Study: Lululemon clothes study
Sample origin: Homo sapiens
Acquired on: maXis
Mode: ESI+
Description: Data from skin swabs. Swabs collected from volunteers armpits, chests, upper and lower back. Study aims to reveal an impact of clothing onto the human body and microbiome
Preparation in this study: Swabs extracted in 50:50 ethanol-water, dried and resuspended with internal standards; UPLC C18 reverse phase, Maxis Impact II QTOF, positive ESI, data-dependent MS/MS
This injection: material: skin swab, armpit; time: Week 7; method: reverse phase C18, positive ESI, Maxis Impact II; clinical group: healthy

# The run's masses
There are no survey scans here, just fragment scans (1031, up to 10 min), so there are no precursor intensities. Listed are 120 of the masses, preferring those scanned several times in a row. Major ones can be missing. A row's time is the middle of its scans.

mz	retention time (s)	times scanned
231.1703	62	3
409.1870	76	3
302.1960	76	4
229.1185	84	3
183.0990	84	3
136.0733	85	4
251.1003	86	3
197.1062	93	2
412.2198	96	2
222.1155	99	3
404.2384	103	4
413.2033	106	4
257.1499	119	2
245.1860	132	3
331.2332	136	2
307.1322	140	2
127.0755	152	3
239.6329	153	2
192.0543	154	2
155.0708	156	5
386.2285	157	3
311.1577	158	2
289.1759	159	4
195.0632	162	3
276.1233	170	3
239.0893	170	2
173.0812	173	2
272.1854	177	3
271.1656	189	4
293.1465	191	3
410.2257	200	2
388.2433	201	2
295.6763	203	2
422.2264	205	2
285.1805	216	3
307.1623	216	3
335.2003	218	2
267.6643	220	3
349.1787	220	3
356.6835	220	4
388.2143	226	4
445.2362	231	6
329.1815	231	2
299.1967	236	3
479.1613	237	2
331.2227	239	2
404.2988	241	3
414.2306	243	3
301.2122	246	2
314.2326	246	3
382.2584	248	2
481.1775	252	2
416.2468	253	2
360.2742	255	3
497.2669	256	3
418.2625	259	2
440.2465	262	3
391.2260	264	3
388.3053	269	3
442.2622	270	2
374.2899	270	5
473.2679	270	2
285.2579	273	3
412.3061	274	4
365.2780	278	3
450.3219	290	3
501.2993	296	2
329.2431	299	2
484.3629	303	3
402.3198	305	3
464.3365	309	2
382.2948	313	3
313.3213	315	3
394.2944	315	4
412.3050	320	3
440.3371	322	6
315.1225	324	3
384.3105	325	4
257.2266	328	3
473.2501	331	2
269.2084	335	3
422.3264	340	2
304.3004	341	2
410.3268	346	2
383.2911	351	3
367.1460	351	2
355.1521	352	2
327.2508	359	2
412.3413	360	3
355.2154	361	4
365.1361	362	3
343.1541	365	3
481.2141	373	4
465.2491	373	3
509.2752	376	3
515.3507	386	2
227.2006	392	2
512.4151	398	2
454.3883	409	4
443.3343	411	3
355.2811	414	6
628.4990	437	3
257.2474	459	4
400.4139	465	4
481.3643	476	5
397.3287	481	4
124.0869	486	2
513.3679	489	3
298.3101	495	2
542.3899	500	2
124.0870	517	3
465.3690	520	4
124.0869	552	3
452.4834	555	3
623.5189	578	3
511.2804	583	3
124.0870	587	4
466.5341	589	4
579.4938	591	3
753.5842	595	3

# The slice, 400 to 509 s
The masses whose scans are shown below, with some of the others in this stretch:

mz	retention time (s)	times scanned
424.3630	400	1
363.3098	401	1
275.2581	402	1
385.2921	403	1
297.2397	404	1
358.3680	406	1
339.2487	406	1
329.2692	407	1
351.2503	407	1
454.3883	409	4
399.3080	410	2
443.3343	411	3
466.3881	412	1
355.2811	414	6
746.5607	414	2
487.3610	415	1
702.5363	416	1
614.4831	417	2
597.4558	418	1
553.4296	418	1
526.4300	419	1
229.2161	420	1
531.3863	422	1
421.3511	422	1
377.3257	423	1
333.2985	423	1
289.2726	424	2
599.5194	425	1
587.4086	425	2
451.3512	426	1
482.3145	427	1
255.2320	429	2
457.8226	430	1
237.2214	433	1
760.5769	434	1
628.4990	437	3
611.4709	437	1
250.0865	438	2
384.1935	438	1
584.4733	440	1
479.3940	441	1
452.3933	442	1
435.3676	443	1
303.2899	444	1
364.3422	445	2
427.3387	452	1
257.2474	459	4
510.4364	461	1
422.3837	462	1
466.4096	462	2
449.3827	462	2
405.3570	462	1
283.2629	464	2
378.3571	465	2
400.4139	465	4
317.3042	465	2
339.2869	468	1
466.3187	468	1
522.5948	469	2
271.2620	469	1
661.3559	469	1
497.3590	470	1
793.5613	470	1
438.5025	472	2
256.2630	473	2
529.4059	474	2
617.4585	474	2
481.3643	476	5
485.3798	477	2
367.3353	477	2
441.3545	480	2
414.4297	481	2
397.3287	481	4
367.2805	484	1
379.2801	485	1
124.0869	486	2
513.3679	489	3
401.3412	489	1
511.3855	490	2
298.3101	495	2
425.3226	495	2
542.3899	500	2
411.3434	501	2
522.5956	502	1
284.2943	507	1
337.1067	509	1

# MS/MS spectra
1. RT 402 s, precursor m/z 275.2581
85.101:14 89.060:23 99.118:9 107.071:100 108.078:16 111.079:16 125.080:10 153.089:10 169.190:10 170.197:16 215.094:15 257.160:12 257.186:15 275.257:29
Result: Likely formula C16H34O3 ([M+H]+, ion C16H35O3+).
Chance of each structure for C16H34O3 [M+H]+:
0.46 2-(2-dodecoxyethoxy)ethanol, CCCCCCCCCCCCOCCOCCO
0.54 something else
Annotated peaks:
275.257 C16H35O3+ precursor
111.079 C7H11O+
107.071 C4H11O3+
99.118 C7H15+
85.101 C6H13+

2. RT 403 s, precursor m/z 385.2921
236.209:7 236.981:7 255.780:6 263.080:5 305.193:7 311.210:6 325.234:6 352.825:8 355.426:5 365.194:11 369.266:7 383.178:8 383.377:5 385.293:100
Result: Best ion formula, uncertain: C20H42NaO5+. This ion alone may not settle the call.

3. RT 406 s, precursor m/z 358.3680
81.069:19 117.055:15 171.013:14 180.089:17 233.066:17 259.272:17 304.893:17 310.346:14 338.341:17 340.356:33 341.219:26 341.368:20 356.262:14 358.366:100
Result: Best ion formula, uncertain: C22H48NO2+.

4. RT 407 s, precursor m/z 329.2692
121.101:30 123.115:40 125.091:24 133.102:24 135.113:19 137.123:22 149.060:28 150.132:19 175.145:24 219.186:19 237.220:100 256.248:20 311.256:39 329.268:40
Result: Tentatively the lipid MG 16:1 (C19H36O4, [M+H]+).

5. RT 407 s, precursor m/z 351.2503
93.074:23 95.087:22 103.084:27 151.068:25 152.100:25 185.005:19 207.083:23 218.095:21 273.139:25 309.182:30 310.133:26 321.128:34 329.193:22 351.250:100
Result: Comes out with scan 4, and the two masses fit one molecule, C19H36O4, as [M+H]+ there and [M+Na]+ here. The ion is then C19H36NaO4+.

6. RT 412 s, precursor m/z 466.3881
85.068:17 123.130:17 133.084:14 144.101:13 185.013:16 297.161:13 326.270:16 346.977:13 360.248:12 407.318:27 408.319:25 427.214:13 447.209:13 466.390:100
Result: Best ion formula, uncertain: C28H52NO4+. This scan alone may not settle the call.

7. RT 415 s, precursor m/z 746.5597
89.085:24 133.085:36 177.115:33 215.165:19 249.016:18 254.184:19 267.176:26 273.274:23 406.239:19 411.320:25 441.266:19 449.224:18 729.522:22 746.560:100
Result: Best ion formula, uncertain: C37H80NO13+. This scan alone may not settle the call.

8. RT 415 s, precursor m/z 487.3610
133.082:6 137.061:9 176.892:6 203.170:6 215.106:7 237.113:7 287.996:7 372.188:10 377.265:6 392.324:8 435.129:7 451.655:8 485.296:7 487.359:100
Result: Best ion formula, uncertain: C25H52NaO7+. This ion alone may not settle the call.

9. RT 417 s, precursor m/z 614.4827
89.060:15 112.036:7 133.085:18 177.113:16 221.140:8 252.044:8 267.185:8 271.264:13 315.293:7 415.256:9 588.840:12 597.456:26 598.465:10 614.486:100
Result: Best ion formula, uncertain: C31H68NO10+.

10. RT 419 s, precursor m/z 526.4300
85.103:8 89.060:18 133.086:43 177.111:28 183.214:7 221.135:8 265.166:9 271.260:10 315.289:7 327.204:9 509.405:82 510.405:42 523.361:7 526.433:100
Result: Ion formula C27H60NO8+; adduct and structure open.
Annotated peaks:
526.433 C27H60NO8+ precursor
510.405 C26H56NO8+
509.405 C27H57O8+
327.204 C14H31O8+
271.260 C17H35O2+
265.166 C12H25O6+
85.103 C6H13+

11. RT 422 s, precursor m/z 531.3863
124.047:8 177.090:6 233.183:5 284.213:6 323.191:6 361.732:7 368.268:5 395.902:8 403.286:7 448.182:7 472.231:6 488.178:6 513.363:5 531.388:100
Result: Best ion formula, uncertain: C27H56NaO8+. This ion alone may not settle the call.

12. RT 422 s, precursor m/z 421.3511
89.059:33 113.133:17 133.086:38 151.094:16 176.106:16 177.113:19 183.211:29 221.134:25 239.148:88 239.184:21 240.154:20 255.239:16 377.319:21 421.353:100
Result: Likely formula C23H48O6 ([M+H]+, ion C23H49O6+).
Annotated peaks:
421.353 C23H49O6+ precursor
239.148 C10H23O6+
183.211 C13H27+
113.133 C8H17+

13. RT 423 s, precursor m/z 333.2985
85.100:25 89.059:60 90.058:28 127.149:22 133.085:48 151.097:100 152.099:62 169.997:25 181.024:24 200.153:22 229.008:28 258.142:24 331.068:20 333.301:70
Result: Best ion formula, uncertain: C19H41O4+. Much of the strong signal is not assigned to this ion.

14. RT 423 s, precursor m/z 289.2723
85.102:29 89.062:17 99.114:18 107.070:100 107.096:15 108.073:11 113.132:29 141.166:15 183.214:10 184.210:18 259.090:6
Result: Likely formula C17H36O3 ([M+H]+, ion C17H37O3+). This scan alone may not settle the call.
Chance of each structure for C17H36O3 [M+H]+:
0.10 2-(2-tridecoxyethoxy)ethanol, CCCCCCCCCCCCCOCCOCCO
0.90 something else
Annotated peaks:
113.132 C8H17+
107.070 C4H11O3+
85.102 C6H13+

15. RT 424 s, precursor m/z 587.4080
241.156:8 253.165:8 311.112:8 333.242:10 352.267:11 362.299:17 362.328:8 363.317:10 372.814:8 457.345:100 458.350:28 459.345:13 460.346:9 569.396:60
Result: Precursor loses H2O to 569.396. Candidate ion formulas, none certain: C34H55N2O6+ 0.19. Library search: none.

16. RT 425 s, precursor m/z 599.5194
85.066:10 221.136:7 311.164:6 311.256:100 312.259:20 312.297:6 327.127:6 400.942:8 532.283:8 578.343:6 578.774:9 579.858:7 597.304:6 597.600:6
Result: Appears at about the same time as scan 14, and together they fit one molecule, C17H36O3, as [M+H]+ there and [2M+Na]+ here. That would make the ion C34H72NaO6+.
Annotated peaks:
85.066 C5H9O+

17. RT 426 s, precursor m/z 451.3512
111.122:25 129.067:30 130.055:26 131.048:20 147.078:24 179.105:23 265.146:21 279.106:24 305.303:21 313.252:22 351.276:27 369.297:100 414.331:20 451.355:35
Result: Candidate ion formulas, none certain: C26H47N2O4+ 0.17. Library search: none.

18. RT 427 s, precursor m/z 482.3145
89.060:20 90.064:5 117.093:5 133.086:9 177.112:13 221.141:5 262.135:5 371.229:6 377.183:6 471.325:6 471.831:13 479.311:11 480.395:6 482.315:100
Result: Low-mass fragments fit 117.093 C6H13O2+, 89.060 C4H9O2+. Possible markers: 89.060 (polyethylene glycol unit). Formula: undetermined. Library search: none.

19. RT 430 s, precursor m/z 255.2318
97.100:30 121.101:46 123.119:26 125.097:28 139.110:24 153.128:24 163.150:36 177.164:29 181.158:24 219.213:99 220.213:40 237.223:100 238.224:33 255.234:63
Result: Ion formula C16H31O2+; adduct and structure open.
Annotated peaks:
255.234 C16H31O2+ precursor
237.223 C16H29O+
219.213 C16H27+
181.158 C12H21O+
177.164 C13H21+
153.128 C10H17O+
139.110 C9H15O+
125.097 C8H13O+
123.119 C9H15+
121.101 C9H13+
97.100 C7H13+

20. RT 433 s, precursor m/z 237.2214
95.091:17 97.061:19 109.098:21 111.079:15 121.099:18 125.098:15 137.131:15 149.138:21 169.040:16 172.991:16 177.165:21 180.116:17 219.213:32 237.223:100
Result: Ion formula C16H29O+; adduct and structure open. Much of the strong signal is not assigned to this ion.

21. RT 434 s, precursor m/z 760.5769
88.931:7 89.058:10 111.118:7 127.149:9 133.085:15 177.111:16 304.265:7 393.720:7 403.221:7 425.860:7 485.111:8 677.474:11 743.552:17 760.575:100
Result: Best ion formula, uncertain: C38H82NO13+.

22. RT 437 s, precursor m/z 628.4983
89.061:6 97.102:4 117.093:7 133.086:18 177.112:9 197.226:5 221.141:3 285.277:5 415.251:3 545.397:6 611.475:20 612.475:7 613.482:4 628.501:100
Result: Ion formula C32H70NO10+; adduct and structure open. Class: Organooxygen compounds.
Annotated peaks:
628.501 C32H70NO10+ precursor
612.475 C31H66NO10+
611.475 C32H67O10+
415.251 C18H39O10+
285.277 C18H37O2+
197.226 C14H29+
177.112 C8H17O4+
133.086 C6H13O3+
117.093 C6H13O2+
97.102 C7H13+
89.061 C4H9O2+

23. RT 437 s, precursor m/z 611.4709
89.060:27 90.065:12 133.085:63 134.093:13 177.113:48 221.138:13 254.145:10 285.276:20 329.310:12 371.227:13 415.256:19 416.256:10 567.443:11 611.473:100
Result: [M+H]+ of C32H66O10; a weak lead is CCCCCCCCCCCCCCOCCOCCOCCOCCOCCOCCOCCOCCOCCO or something close to it. Class: Organooxygen compounds.
Annotated peaks:
611.473 C32H67O10+ precursor
567.443 C30H63O9+
415.256 C18H39O10+
371.227 C16H35O9+
285.276 C18H37O2+
221.138 C10H21O5+
177.113 C8H17O4+
133.085 C6H13O3+
89.060 C4H9O2+

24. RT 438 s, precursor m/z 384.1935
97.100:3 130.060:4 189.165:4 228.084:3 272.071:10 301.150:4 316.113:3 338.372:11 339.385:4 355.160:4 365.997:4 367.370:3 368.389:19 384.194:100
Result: Ion formula C24H27NNaO2+; adduct and structure open. This ion alone may not settle the call.

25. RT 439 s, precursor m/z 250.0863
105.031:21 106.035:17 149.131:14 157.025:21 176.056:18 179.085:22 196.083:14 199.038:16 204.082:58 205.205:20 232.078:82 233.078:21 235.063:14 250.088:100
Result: Likely formula C16H11NO2 ([M+H]+, ion C16H12NO2+).

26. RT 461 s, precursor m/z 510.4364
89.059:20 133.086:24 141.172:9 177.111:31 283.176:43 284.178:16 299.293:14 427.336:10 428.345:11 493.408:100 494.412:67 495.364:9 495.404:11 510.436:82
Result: Ion formula C27H60NO7+; adduct and structure open. This ion alone may not settle the call.
Annotated peaks:
510.436 C27H60NO7+ precursor
493.408 C27H57O7+
283.176 C12H27O7+

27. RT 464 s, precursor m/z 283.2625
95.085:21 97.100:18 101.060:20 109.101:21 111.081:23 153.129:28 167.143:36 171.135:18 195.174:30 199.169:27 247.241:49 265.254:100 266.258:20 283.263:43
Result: C18H34O2, [M+H]+: FA 18:1 or an isomer (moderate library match).
Annotated peaks:
283.263 C18H35O2+ precursor
265.254 C18H33O+
247.241 C18H31+
199.169 C12H23O2+
195.174 C13H23O+
167.143 C11H19O+
153.129 C10H17O+
111.081 C7H11O+
109.101 C8H13+
97.100 C7H13+
95.085 C7H11+

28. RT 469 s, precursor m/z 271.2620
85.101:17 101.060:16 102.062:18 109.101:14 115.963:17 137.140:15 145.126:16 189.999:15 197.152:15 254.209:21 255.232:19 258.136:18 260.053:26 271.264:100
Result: Best ion formula, uncertain: C17H35O2+. This scan alone may not settle the call.

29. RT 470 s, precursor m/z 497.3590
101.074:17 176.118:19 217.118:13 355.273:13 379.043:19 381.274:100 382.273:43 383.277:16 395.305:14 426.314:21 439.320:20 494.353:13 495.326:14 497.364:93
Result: Candidate ion formulas, none certain: C27H49N2O6+ 0.14. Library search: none.

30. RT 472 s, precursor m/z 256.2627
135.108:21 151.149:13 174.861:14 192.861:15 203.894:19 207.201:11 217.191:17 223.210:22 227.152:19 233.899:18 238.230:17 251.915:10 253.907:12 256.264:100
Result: Best ion formula, uncertain: C16H34NO+. This scan alone may not settle the call. Much of the strong signal is not assigned to this ion.

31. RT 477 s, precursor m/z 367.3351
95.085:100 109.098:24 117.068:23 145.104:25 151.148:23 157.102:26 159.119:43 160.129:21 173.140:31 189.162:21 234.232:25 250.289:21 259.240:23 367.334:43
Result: Best ion formula, uncertain: C27H43+. This scan alone may not settle the call.

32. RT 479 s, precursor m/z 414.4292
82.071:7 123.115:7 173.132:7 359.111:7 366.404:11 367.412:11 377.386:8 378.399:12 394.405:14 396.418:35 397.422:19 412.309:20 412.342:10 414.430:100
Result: Best ion formula, uncertain: C26H56NO2+.

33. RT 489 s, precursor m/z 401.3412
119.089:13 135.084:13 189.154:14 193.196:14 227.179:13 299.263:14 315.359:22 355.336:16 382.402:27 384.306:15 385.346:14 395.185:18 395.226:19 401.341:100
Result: Best ion formula, uncertain: C27H45O2+. This scan alone may not settle the call. Much of the strong signal is not assigned to this ion.

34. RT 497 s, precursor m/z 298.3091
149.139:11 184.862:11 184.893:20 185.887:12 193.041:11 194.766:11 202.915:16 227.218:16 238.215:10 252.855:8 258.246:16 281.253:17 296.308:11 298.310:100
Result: Best ion formula, uncertain: C19H40NO+. This scan alone may not settle the call.

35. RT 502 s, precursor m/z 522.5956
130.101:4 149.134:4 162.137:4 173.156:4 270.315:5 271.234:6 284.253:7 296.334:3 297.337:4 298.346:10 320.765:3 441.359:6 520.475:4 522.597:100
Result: Best ion formula, uncertain: C36H76N+.

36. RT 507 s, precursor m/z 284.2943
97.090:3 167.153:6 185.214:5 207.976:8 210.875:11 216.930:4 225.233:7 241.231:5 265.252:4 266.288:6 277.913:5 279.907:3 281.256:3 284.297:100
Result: Best ion formula, uncertain: C18H38NO+.

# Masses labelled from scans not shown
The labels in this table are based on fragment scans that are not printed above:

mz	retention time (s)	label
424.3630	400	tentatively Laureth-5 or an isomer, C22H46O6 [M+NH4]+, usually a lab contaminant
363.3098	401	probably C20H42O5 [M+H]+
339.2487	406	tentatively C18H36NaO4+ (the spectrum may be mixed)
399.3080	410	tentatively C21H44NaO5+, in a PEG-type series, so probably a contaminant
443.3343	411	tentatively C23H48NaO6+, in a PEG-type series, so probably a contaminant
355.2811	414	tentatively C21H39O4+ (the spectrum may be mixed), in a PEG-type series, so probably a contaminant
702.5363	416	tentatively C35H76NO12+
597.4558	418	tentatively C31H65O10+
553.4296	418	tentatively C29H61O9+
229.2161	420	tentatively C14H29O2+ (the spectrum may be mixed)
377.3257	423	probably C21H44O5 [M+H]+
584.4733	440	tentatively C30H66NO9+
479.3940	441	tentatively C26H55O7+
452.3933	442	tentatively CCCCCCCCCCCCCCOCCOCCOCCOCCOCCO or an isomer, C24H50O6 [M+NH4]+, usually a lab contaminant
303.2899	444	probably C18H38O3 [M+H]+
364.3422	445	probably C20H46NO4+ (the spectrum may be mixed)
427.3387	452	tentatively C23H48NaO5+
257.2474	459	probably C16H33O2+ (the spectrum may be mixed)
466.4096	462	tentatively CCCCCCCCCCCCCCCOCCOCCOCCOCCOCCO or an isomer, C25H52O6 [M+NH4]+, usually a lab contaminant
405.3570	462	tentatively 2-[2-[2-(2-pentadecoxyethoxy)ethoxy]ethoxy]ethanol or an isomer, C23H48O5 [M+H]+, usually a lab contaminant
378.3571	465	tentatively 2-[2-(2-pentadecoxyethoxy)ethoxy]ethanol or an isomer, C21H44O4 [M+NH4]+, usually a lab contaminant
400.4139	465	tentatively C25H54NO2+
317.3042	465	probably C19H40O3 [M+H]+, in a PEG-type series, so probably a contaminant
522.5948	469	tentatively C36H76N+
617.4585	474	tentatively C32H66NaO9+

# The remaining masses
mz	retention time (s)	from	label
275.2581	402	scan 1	probably C16H34O3 [M+H]+
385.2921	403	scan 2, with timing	probably [M+Na]+ of the molecule that gives 363.3098 (C20H42O5)
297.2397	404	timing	probably [M+Na]+ of the molecule that gives 275.2581 (C16H34O3)
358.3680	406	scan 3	tentatively C22H48NO2+
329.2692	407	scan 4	tentatively MG 16:1, C19H36O4 [M+H]+
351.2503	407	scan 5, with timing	probably [M+Na]+ of the molecule that gives 329.2692 (tentatively MG 16:1)
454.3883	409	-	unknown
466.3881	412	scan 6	tentatively C28H52NO4+
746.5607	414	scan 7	tentatively C37H80NO13+
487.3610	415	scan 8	tentatively C25H52NaO7+, in a PEG-type series, so probably a contaminant
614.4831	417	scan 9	tentatively C31H68NO10+
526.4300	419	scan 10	C27H60NO8+
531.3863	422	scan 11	tentatively C27H56NaO8+, in a PEG-type series, so probably a contaminant
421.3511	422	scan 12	probably C23H48O6 [M+H]+
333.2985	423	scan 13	tentatively C19H41O4+ (the spectrum may be mixed)
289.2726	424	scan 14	probably C17H36O3 [M+H]+
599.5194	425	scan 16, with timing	probably [2M+Na]+ of the molecule that gives 289.2726 (C17H36O3)
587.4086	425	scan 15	unknown
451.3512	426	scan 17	unknown
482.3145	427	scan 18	unknown
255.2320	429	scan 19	C16H31O2+
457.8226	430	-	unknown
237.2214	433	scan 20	probably C16H29O+ (the spectrum may be mixed)
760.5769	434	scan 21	tentatively C38H82NO13+
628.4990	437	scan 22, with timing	probably [M+NH4]+ of the molecule that gives 611.4709 (tentatively CCCCCCCCCCCCCCOCCOCCOCCOCCOCCOCCOCCOCCOCCO or an isomer), usually a lab contaminant
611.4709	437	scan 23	tentatively CCCCCCCCCCCCCCOCCOCCOCCOCCOCCOCCOCCOCCOCCO or an isomer, C32H66O10 [M+H]+, usually a lab contaminant
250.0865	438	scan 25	probably C16H11NO2 [M+H]+
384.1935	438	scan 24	probably C24H27NNaO2+
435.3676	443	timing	probably [M+H]+ of the molecule that gives 452.3933 (tentatively CCCCCCCCCCCCCCOCCOCCOCCOCCOCCO or an isomer), usually a lab contaminant
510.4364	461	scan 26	probably C27H60NO7+, in a PEG-type series, so probably a contaminant
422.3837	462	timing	probably [M+NH4]+ of the molecule that gives 405.3570 (C23H48O5), usually a lab contaminant
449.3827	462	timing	probably [M+H]+ of the molecule that gives 466.4096 (tentatively CCCCCCCCCCCCCCCOCCOCCOCCOCCOCCO or an isomer), usually a lab contaminant
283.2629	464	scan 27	tentatively FA 18:1 or an isomer, C18H34O2 [M+H]+
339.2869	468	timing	probably [M+Na]+ of the molecule that gives 317.3042 (C19H40O3), in a PEG-type series, so probably a contaminant
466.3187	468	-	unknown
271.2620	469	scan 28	tentatively C17H35O2+
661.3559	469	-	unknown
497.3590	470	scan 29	unknown
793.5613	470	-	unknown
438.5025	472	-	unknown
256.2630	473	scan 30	tentatively C16H34NO+ (the spectrum may be mixed)
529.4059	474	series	likely a PEG-type polymer or detergent, one of a series 44.026 Da apart in neutral mass
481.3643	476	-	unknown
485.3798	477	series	likely a PEG-type polymer or detergent, one of a series 44.026 Da apart in neutral mass
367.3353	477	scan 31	tentatively C27H43+
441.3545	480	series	likely a PEG-type polymer or detergent, one of a series 44.026 Da apart in neutral mass
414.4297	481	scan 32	tentatively C26H56NO2+
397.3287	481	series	likely a PEG-type polymer or detergent, one of a series 44.026 Da apart in neutral mass
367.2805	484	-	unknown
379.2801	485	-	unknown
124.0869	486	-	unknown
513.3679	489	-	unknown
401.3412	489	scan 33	tentatively C27H45O2+ (the spectrum may be mixed)
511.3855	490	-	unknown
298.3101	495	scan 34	tentatively C19H40NO+
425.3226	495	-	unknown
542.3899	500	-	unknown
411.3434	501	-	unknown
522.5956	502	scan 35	tentatively C36H76N+
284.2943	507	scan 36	tentatively C18H38NO+
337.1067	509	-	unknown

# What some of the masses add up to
- At 401 s, 2 masses probably come from one molecule, C20H42O5: 363.3098 [M+H]+ and 385.2921 [M+Na]+.
- At 402 s, 2 masses probably come from one molecule, C16H34O3: 275.2581 [M+H]+ and 297.2397 [M+Na]+.
- At 407 s, 2 masses probably come from one molecule, tentatively MG 16:1 (C19H36O4): 329.2692 [M+H]+ and 351.2503 [M+Na]+.
- At 424 s, 2 masses probably come from one molecule, C17H36O3: 289.2726 [M+H]+ and 599.5194 [2M+Na]+.
- At 437 s, 2 masses probably come from one molecule, tentatively CCCCCCCCCCCCCCOCCOCCOCCOCCOCCOCCOCCOCCOCCO or an isomer (C32H66O10), usually a lab contaminant: 611.4709 [M+H]+ and 628.4990 [M+NH4]+.
- At 442 s, 2 masses probably come from one molecule, tentatively CCCCCCCCCCCCCCOCCOCCOCCOCCOCCO or an isomer (C24H50O6), usually a lab contaminant: 452.3933 [M+NH4]+ and 435.3676 [M+H]+.
- At 462 s, 2 masses probably come from one molecule, tentatively CCCCCCCCCCCCCCCOCCOCCOCCOCCOCCO or an isomer (C25H52O6), usually a lab contaminant: 466.4096 [M+NH4]+ and 449.3827 [M+H]+.
- At 462 s, 2 masses probably come from one molecule, tentatively 2-[2-[2-(2-pentadecoxyethoxy)ethoxy]ethoxy]ethanol or an isomer (C23H48O5), usually a lab contaminant: 405.3570 [M+H]+ and 422.3837 [M+NH4]+.
- At 465 s, 2 masses probably come from one molecule, C19H40O3, in a PEG-type series, so probably a contaminant: 317.3042 [M+H]+ and 339.2869 [M+Na]+.